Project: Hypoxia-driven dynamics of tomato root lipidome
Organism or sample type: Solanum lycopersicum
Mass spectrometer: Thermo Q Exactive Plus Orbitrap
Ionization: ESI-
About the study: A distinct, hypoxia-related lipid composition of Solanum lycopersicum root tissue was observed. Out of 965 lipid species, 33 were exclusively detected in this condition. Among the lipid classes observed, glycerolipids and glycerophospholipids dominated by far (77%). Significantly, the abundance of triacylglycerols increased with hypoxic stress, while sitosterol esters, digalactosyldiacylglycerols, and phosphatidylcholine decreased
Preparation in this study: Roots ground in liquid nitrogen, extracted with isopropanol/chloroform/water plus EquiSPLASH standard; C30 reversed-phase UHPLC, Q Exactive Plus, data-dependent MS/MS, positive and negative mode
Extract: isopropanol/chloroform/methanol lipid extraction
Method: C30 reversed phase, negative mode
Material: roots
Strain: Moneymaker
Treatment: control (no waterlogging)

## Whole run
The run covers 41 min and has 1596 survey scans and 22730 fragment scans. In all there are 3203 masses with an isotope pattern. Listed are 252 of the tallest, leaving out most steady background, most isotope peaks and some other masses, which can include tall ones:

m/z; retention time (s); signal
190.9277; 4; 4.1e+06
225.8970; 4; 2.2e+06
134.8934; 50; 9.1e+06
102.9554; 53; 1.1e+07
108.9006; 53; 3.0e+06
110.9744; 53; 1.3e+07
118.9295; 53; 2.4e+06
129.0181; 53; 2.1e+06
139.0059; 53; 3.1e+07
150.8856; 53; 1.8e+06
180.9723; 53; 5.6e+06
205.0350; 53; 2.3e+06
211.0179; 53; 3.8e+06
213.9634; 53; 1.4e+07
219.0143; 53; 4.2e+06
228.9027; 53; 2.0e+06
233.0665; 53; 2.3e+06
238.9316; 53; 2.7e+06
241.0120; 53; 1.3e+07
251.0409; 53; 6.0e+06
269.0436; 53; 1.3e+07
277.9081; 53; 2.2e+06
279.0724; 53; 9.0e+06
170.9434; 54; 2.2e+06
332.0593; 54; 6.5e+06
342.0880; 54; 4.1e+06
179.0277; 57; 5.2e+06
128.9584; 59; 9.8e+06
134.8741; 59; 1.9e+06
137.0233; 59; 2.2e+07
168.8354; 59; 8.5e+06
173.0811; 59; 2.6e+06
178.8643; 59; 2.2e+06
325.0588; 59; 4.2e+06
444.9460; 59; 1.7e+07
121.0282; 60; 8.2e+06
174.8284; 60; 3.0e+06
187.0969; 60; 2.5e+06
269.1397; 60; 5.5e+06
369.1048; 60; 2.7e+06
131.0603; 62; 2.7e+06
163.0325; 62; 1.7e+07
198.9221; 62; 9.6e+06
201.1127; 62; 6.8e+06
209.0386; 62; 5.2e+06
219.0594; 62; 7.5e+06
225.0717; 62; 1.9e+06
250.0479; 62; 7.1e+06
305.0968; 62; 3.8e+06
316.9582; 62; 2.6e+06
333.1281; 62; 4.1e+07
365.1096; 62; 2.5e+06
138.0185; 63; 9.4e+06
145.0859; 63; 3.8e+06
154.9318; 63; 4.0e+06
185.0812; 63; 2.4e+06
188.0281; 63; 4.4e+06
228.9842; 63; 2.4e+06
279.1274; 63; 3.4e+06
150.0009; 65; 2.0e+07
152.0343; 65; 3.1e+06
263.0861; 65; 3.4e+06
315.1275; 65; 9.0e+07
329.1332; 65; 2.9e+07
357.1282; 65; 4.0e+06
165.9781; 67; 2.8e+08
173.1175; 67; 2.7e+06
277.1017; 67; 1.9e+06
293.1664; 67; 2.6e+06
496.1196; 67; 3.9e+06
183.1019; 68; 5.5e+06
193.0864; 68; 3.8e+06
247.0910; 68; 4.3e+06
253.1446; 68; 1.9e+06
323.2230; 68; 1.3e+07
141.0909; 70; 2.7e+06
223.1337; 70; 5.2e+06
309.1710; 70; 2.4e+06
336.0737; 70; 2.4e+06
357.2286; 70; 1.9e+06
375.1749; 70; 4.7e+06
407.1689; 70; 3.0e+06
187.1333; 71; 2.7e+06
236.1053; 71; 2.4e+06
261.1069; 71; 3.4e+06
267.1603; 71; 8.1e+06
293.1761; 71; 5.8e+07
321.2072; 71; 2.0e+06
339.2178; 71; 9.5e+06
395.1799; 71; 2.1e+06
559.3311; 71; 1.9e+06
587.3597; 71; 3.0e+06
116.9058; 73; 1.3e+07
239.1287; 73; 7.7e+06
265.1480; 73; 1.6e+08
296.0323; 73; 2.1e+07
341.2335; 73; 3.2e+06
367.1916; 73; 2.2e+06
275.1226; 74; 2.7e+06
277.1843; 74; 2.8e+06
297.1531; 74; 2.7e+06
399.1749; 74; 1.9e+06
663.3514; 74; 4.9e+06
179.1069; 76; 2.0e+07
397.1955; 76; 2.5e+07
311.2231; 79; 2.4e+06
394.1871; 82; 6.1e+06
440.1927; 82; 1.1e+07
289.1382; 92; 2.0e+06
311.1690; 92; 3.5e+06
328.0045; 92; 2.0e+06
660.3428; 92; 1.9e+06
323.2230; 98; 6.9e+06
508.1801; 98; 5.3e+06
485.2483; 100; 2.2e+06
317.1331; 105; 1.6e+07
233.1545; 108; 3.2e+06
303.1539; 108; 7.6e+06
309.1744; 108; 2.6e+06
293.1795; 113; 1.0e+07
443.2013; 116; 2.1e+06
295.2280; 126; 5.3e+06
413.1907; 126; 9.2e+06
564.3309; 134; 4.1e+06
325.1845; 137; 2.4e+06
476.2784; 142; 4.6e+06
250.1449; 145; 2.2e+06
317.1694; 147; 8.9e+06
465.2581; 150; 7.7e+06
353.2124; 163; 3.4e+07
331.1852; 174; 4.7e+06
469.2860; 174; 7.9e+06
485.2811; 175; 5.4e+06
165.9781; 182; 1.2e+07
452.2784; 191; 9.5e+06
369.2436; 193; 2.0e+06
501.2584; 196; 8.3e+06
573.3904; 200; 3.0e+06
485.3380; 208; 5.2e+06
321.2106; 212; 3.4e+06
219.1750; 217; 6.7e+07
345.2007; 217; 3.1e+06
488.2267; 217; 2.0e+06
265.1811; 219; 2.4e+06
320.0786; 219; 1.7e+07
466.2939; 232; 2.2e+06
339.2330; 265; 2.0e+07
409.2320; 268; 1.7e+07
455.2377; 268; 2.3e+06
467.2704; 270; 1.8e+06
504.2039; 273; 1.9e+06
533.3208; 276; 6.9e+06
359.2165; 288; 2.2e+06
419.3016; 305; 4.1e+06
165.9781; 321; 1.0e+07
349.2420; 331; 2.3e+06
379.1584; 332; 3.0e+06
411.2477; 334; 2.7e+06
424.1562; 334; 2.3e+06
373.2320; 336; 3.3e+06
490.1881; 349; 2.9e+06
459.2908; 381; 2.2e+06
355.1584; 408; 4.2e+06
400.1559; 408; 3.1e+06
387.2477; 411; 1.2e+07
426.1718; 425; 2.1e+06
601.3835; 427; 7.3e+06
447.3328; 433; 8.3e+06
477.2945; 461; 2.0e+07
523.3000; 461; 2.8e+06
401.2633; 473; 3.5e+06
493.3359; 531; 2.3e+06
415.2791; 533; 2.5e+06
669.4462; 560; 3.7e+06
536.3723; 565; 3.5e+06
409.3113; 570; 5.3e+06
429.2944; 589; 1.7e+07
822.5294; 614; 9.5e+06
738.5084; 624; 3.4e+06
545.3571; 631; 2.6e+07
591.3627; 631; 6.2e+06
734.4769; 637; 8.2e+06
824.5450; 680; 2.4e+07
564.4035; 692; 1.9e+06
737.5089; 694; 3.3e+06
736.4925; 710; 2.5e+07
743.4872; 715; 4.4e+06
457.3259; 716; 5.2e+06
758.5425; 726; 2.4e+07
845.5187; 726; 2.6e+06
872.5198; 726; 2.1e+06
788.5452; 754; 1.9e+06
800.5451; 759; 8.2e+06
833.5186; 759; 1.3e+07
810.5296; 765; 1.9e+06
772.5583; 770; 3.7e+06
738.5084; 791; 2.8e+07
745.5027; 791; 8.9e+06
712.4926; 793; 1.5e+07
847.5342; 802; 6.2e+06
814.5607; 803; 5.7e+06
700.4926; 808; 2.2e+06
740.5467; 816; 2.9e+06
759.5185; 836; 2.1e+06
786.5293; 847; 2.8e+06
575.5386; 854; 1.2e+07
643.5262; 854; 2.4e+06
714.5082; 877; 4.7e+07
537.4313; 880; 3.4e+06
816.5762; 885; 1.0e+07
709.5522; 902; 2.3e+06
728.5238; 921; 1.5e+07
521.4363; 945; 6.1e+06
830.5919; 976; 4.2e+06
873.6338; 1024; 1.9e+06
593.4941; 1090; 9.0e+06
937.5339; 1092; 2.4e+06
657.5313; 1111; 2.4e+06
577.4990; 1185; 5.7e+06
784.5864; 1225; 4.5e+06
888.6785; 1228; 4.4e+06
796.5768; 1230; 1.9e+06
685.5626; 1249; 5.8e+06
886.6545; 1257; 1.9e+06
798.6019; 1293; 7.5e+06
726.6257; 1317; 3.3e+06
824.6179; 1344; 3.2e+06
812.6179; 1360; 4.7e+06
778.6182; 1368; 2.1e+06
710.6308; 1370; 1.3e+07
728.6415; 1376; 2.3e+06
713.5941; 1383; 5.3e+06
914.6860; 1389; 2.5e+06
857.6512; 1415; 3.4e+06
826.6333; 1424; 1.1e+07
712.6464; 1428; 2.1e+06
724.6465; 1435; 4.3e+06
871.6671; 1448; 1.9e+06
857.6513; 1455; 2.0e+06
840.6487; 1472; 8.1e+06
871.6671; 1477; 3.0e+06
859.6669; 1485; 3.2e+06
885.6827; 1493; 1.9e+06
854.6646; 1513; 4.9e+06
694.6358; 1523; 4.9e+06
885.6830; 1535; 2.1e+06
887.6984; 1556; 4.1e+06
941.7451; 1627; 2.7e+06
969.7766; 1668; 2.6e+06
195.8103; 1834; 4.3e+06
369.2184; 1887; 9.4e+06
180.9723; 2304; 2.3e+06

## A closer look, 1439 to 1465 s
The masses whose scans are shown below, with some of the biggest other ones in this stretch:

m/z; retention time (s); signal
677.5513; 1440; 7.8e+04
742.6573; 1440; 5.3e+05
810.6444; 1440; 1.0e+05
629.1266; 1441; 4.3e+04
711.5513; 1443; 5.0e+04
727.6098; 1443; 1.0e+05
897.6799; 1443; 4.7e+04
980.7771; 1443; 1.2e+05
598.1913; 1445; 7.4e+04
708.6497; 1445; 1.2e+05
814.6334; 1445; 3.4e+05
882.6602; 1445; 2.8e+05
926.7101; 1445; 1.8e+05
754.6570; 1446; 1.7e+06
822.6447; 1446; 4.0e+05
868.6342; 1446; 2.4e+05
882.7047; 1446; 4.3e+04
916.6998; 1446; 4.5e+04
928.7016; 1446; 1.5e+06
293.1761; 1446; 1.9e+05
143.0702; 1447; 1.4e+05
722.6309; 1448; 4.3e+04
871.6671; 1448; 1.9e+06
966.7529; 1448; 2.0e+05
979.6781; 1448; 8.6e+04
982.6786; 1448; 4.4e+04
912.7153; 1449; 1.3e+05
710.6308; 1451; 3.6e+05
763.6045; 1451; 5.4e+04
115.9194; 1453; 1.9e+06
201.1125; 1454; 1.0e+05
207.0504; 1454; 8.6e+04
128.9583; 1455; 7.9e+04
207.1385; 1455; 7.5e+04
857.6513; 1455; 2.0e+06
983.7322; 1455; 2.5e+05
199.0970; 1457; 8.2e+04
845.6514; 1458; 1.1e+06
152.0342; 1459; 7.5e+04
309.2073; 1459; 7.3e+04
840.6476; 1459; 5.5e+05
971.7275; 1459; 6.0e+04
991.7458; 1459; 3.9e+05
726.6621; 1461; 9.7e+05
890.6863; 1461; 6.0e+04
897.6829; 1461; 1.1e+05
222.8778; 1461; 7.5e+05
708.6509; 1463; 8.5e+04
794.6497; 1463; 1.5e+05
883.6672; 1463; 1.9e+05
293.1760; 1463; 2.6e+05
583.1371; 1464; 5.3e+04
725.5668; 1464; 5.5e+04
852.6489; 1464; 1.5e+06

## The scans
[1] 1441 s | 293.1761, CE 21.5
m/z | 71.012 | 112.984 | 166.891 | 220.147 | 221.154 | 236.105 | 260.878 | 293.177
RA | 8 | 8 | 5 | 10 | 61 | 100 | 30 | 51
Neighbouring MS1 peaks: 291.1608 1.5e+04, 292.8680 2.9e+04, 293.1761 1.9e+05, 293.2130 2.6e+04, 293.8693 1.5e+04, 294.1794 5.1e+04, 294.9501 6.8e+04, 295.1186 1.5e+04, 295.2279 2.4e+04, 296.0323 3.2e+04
Ion C17H25O4-, likely [M-H]- of C17H26O4; structure open.
Assigned peaks:
  220.147 = C14H20O2-•
  221.154 = C14H21O2- (loss of C3H4O2)
  236.105 = C13H16O4-•
  293.177 = precursor
Structure candidates for C17H26O4 [M-H]-, most likely first:
  CC(C)(C)C1=CC(O)(CCC(=O)O)C=C(C(C)(C)C)C1=O: 0.37
  CCOC(=O)C1=CC(O)(C(C)(C)C)C(=O)C(C(C)(C)C)=C1: 0.04
  (3,5-ditert-butyl-4-hydroxyphenyl) 3-hydroxypropanoate, CC(C)(C)c1cc(OC(=O)CCO)cc(C(C)(C)C)c1O: 0.04
  not listed: 0.55

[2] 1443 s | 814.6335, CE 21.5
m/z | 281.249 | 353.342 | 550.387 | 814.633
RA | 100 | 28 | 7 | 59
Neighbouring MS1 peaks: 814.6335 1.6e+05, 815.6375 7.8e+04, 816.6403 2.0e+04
phosphatidylethanolamine; PE 18:1_23:0; C46H90NO8P; [M-H]-. Chain lengths come from the fragments; sn-positions and double-bond positions are open.
Assigned peaks:
  281.249 = C18H33O2-
  353.342 = C23H45O2-
  550.387 = C28H57NO7P-
  814.633 = precursor

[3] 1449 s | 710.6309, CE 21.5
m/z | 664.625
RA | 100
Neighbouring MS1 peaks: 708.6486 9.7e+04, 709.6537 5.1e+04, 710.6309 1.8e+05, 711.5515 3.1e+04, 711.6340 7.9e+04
The ion is C43H84NO6-.
Assigned peaks:
  664.625 = C42H82NO4- (loss of CH2O2)

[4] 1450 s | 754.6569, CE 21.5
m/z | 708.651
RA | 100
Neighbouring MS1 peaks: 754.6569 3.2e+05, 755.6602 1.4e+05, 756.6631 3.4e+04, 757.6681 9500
The ion is C45H88NO7-. Class: Sphingolipids.
Assigned peaks:
  708.651 = C44H86NO5- (loss of CH2O2)

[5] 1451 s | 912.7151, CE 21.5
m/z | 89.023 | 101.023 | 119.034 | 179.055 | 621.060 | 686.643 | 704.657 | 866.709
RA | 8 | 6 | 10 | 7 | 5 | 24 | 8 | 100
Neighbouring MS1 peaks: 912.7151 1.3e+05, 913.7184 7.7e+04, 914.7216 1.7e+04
The ion is C52H98NO11-. Class: Sphingolipids.
Assigned peaks:
  179.055 = C6H11O6-
  704.657 = C45H86NO4-
  866.709 = C51H96NO9- (loss of CH2O2)

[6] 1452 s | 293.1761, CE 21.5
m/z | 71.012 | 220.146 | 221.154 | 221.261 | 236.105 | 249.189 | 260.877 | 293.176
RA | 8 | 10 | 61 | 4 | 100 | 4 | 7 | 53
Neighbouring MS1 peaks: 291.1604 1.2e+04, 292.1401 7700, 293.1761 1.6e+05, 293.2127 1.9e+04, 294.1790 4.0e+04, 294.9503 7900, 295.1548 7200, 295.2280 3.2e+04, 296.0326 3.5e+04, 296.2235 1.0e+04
Ion C17H25O4-, likely [M-H]- of C17H26O4; structure open.
Assigned peaks:
  220.146 = C14H20O2-•
  221.154 = C14H21O2- (loss of C3H4O2)
  236.105 = C13H16O4-•
  293.176 = precursor
Structure candidates for C17H26O4 [M-H]-, most likely first:
  CC(C)(C)C1=CC(O)(CCC(=O)O)C=C(C(C)(C)C)C1=O: 0.37
  CCOC(=O)C1=CC(O)(C(C)(C)C)C(=O)C(C(C)(C)C)=C1: 0.04
  (3,5-ditert-butyl-4-hydroxyphenyl) 3-hydroxypropanoate, CC(C)(C)c1cc(OC(=O)CCO)cc(C(C)(C)C)c1O: 0.04
  not listed: 0.55

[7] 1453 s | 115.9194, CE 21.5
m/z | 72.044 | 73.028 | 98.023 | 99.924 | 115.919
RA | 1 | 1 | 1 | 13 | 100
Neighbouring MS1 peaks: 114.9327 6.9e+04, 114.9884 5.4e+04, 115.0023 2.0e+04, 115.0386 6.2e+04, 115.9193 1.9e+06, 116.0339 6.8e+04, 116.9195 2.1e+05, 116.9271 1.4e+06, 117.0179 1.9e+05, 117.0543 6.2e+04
Reads as inorganic or metal-containing ion.

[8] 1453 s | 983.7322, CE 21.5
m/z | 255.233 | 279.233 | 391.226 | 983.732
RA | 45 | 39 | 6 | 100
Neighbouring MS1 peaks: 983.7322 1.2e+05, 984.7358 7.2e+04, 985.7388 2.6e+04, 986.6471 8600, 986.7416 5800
Ion C56H104O11P-, likely [M-H]- of C56H105O11P; structure open. Class: Glycerophospholipids.
Assigned peaks:
  255.233 = C16H31O2-
  279.233 = C18H31O2-
  391.226 = C19H36O6P-
  983.732 = precursor
Structure candidates for C56H105O11P [M-H]-, most likely first:
  CCCCCC=CCC=CCCCCCCCC(=O)OC(COC(=O)CCCCCCCCCCCCCCC)COP(=O)(O)OCC(CO)OC(=O)CCCCCCCCCCCCCCC: 0.11
  CCCCCC=CCC=CCCCCCCCC(=O)OCC(COP(=O)(O)OCC(CO)OC(=O)CCCCCCCCCCCCCCC)OC(=O)CCCCCCCCCCCCCCC: 0.09
  CCCCCC=CCC=CCCCCCCCC(=O)OC(COC(=O)CCCCCCCCCCCCCCC)COP(=O)(O)OCC(O)COC(=O)CCCCCCCCCCCCCCC (in silico): 0.07
  CCCCCC=CCC=CCCCCCCCC(=O)OC(COC(=O)CCCCCCCCCCCCC)COP(=O)(O)OCC(CO)OC(=O)CCCCCCCCCCCCCCCCC: 0.03
  not listed: 0.70

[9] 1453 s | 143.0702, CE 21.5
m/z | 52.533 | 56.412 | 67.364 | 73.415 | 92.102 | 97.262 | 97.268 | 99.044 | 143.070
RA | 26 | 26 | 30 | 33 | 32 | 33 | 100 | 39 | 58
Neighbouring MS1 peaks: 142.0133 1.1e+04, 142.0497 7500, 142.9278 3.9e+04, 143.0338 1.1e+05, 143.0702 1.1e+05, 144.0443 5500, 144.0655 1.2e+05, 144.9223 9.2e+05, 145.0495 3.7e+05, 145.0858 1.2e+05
Reads as inorganic or metal-containing ion. This scan alone may not settle the call. The spectrum may be mixed.

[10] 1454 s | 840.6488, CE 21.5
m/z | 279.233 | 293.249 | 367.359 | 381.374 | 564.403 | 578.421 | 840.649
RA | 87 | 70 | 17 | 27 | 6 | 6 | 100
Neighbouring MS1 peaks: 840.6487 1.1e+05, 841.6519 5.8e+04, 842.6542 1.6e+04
Ion C48H91NO8P-, likely [M-H]- of C48H92NO8P; structure open. Class: Glycerophospholipids.
Assigned peaks:
  279.233 = C18H31O2-
  293.249 = C19H33O2-
  381.374 = C25H49O2-
  564.403 = C29H59NO7P-
  840.649 = precursor

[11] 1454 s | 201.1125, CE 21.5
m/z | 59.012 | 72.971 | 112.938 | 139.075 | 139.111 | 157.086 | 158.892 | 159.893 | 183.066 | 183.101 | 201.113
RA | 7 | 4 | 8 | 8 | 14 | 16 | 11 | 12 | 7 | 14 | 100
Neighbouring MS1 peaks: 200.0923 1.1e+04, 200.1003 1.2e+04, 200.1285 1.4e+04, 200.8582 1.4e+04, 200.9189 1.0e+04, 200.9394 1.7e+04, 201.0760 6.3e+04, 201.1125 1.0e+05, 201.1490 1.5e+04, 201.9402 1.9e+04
Ion C10H17O4-, likely [M-H]- of C10H18O4; structure open. The spectrum may be mixed.

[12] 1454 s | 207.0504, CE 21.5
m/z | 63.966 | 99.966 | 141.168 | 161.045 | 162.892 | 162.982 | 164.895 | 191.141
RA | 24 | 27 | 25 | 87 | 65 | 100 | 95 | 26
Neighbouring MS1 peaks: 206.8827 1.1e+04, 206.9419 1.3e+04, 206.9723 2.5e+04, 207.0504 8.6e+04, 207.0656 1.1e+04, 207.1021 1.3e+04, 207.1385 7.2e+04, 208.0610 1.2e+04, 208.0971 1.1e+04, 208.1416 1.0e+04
Reads as inorganic or metal-containing ion. The spectrum may be mixed.

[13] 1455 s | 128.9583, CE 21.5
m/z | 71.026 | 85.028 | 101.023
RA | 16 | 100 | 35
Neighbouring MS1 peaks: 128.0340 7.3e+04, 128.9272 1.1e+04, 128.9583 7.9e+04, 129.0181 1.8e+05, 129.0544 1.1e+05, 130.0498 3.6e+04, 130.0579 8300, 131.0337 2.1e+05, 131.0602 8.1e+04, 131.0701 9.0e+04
Reads as inorganic or metal-containing ion. This scan alone may not settle the call. The spectrum may be mixed.

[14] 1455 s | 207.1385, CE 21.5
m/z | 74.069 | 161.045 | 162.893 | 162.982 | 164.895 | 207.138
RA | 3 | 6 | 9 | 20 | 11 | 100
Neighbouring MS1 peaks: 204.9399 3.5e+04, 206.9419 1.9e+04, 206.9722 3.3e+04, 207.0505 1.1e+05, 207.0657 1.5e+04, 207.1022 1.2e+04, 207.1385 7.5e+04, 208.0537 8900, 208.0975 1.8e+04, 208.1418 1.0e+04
Best ion formula, uncertain: C13H19O2-. Possibly formed in the source. The spectrum may be mixed.

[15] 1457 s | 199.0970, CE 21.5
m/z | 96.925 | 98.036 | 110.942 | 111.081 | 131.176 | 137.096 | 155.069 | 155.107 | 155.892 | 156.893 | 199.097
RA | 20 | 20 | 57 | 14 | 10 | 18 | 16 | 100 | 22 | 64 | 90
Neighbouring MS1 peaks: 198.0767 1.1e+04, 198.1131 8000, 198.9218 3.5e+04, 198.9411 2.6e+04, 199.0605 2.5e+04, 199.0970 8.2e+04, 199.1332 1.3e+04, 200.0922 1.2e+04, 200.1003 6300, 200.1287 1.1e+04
Losses from the precursor: CO2 to 155.107. The spectrum may be mixed.

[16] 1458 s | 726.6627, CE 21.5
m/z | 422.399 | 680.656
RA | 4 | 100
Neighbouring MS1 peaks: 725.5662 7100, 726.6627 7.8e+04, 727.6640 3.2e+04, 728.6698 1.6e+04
The ion is C44H88NO6-. Class: Sphingolipids.
Assigned peaks:
  422.399 = C27H52NO2-
  680.656 = C43H86NO4- (loss of CH2O2)

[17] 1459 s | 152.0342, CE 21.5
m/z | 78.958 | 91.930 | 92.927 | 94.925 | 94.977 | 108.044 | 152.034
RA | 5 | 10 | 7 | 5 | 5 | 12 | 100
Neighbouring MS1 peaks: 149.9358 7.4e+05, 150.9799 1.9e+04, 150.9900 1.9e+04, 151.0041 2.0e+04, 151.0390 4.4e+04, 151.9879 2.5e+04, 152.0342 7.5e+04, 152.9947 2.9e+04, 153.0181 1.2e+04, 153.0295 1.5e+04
Reads as inorganic or metal-containing ion. This scan alone may not settle the call.

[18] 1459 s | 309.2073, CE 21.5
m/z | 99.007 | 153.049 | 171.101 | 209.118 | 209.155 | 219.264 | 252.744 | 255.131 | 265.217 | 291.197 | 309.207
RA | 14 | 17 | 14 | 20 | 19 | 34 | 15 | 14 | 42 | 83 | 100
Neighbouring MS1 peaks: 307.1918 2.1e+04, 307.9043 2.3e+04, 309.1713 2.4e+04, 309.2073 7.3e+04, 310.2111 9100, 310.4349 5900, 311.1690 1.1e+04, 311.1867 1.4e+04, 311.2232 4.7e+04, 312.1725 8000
Best ion formula, uncertain: C18H29O4-.
Assigned peaks:
  209.118 = C12H17O3-
  209.155 = C13H21O2-
  265.217 = C17H29O2- (loss of CO2)
  291.197 = C18H27O3- (loss of H2O)
  309.207 = precursor

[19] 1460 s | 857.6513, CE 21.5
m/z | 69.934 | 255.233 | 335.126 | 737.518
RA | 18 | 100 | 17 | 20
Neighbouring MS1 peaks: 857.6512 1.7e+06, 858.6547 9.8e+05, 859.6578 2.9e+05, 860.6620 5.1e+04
Best ion formula, uncertain: C52H89O9-.
Assigned peaks:
  255.233 = C16H31O2-
Structure candidates for C51H88O7 [M+HCOO]-, most likely first:
  16:0-Glc-Stigmasterol, CCCCCCCCCCCCCCCC(=O)OCC1OC(OC2CCC3(C)C(=CCC4C3CCC3(C)C(C(C)C=CC(CC)C(C)C)CCC43)C2)C(O)C(O)C1O: 0.28
  not listed: 0.72

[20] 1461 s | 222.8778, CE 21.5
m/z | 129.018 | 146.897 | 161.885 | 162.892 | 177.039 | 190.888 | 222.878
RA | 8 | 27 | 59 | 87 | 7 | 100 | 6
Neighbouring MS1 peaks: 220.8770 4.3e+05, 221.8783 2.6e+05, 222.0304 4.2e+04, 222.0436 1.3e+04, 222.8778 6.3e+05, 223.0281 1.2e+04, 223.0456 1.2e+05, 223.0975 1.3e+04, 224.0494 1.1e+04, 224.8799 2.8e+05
Reads as inorganic or metal-containing ion.

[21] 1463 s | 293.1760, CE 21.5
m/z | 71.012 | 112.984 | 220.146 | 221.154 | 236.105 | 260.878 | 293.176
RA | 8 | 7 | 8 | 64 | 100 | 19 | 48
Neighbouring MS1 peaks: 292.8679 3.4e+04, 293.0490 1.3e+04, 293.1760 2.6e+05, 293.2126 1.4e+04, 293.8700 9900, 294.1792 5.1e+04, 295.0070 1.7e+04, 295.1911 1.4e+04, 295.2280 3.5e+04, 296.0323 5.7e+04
Ion C17H25O4-, likely [M-H]- of C17H26O4; structure open.
Assigned peaks:
  221.154 = C14H21O2- (loss of C3H4O2)
  236.105 = C13H16O4-•
  293.176 = precursor
Structure candidates for C17H26O4 [M-H]-, most likely first:
  CC(C)(C)C1=CC(O)(CCC(=O)O)C=C(C(C)(C)C)C1=O: 0.37
  CCOC(=O)C1=CC(O)(C(C)(C)C)C(=O)C(C(C)(C)C)=C1: 0.04
  (3,5-ditert-butyl-4-hydroxyphenyl) 3-hydroxypropanoate, CC(C)(C)c1cc(OC(=O)CCO)cc(C(C)(C)C)c1O: 0.04
  not listed: 0.55

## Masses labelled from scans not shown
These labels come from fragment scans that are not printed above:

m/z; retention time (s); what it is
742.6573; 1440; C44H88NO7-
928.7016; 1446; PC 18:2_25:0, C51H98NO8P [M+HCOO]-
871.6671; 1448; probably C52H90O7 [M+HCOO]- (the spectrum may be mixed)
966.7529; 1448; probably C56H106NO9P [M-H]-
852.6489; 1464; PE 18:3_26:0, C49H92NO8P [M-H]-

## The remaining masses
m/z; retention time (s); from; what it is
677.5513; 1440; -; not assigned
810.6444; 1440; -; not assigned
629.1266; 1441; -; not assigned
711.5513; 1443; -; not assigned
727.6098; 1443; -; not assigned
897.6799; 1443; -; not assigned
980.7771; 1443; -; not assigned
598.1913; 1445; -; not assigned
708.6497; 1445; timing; probably [M-H]- of the molecule that gives 754.6570 (C44H87NO5)
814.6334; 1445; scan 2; PE 18:1_23:0, C46H90NO8P [M-H]-
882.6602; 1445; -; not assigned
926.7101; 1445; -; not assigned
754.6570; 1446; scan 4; C45H88NO7-, which with 708.6497 and 822.6447 fits [M+HCOO]- of C44H87NO5
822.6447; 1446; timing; probably [M+HCOO+HCOONa]- of the molecule that gives 754.6570 (C44H87NO5)
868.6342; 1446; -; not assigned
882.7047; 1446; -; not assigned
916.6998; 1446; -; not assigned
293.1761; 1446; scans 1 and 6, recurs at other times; probably C17H26O4 [M-H]- (perhaps background, or a peak's tail)
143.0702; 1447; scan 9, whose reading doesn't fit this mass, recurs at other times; not assigned (perhaps background, or a peak's tail)
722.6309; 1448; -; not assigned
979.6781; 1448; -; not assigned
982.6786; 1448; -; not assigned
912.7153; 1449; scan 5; C52H98NO11-
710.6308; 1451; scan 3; C43H84NO6-
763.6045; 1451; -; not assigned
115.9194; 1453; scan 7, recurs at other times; probably an inorganic or metal-containing ion (perhaps background, or a peak's tail)
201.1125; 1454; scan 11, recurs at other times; probably C10H18O4 [M-H]- (the spectrum may be mixed) (perhaps background, or a peak's tail)
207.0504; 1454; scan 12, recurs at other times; probably an inorganic or metal-containing ion (perhaps background, or a peak's tail)
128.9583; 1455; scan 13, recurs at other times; probably an inorganic or metal-containing ion (perhaps background, or a peak's tail)
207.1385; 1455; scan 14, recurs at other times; tentatively C13H19O2- (the spectrum may be mixed) (perhaps background, or a peak's tail)
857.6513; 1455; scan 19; tentatively C52H89O9-
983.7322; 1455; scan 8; probably C56H105O11P [M-H]-
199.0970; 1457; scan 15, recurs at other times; not assigned (perhaps background, or a peak's tail)
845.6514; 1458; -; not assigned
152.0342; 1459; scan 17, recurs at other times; probably an inorganic or metal-containing ion (perhaps background, or a peak's tail)
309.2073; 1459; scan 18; tentatively C18H29O4-
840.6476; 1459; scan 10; probably C48H92NO8P [M-H]-
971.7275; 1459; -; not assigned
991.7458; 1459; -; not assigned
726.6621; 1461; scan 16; C44H88NO6-
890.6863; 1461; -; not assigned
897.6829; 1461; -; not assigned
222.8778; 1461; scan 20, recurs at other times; probably an inorganic or metal-containing ion (perhaps background, or a peak's tail)
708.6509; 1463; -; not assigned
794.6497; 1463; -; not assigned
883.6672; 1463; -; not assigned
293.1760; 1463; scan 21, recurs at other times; probably C17H26O4 [M-H]- (perhaps background, or a peak's tail)
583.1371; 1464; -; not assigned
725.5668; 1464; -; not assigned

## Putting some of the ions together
- At 1446 s, 3 masses probably come from one molecule, C44H87NO5: 754.6570 [M+HCOO]-, 708.6497 [M-H]- and 822.6447 [M+HCOO+HCOONa]-.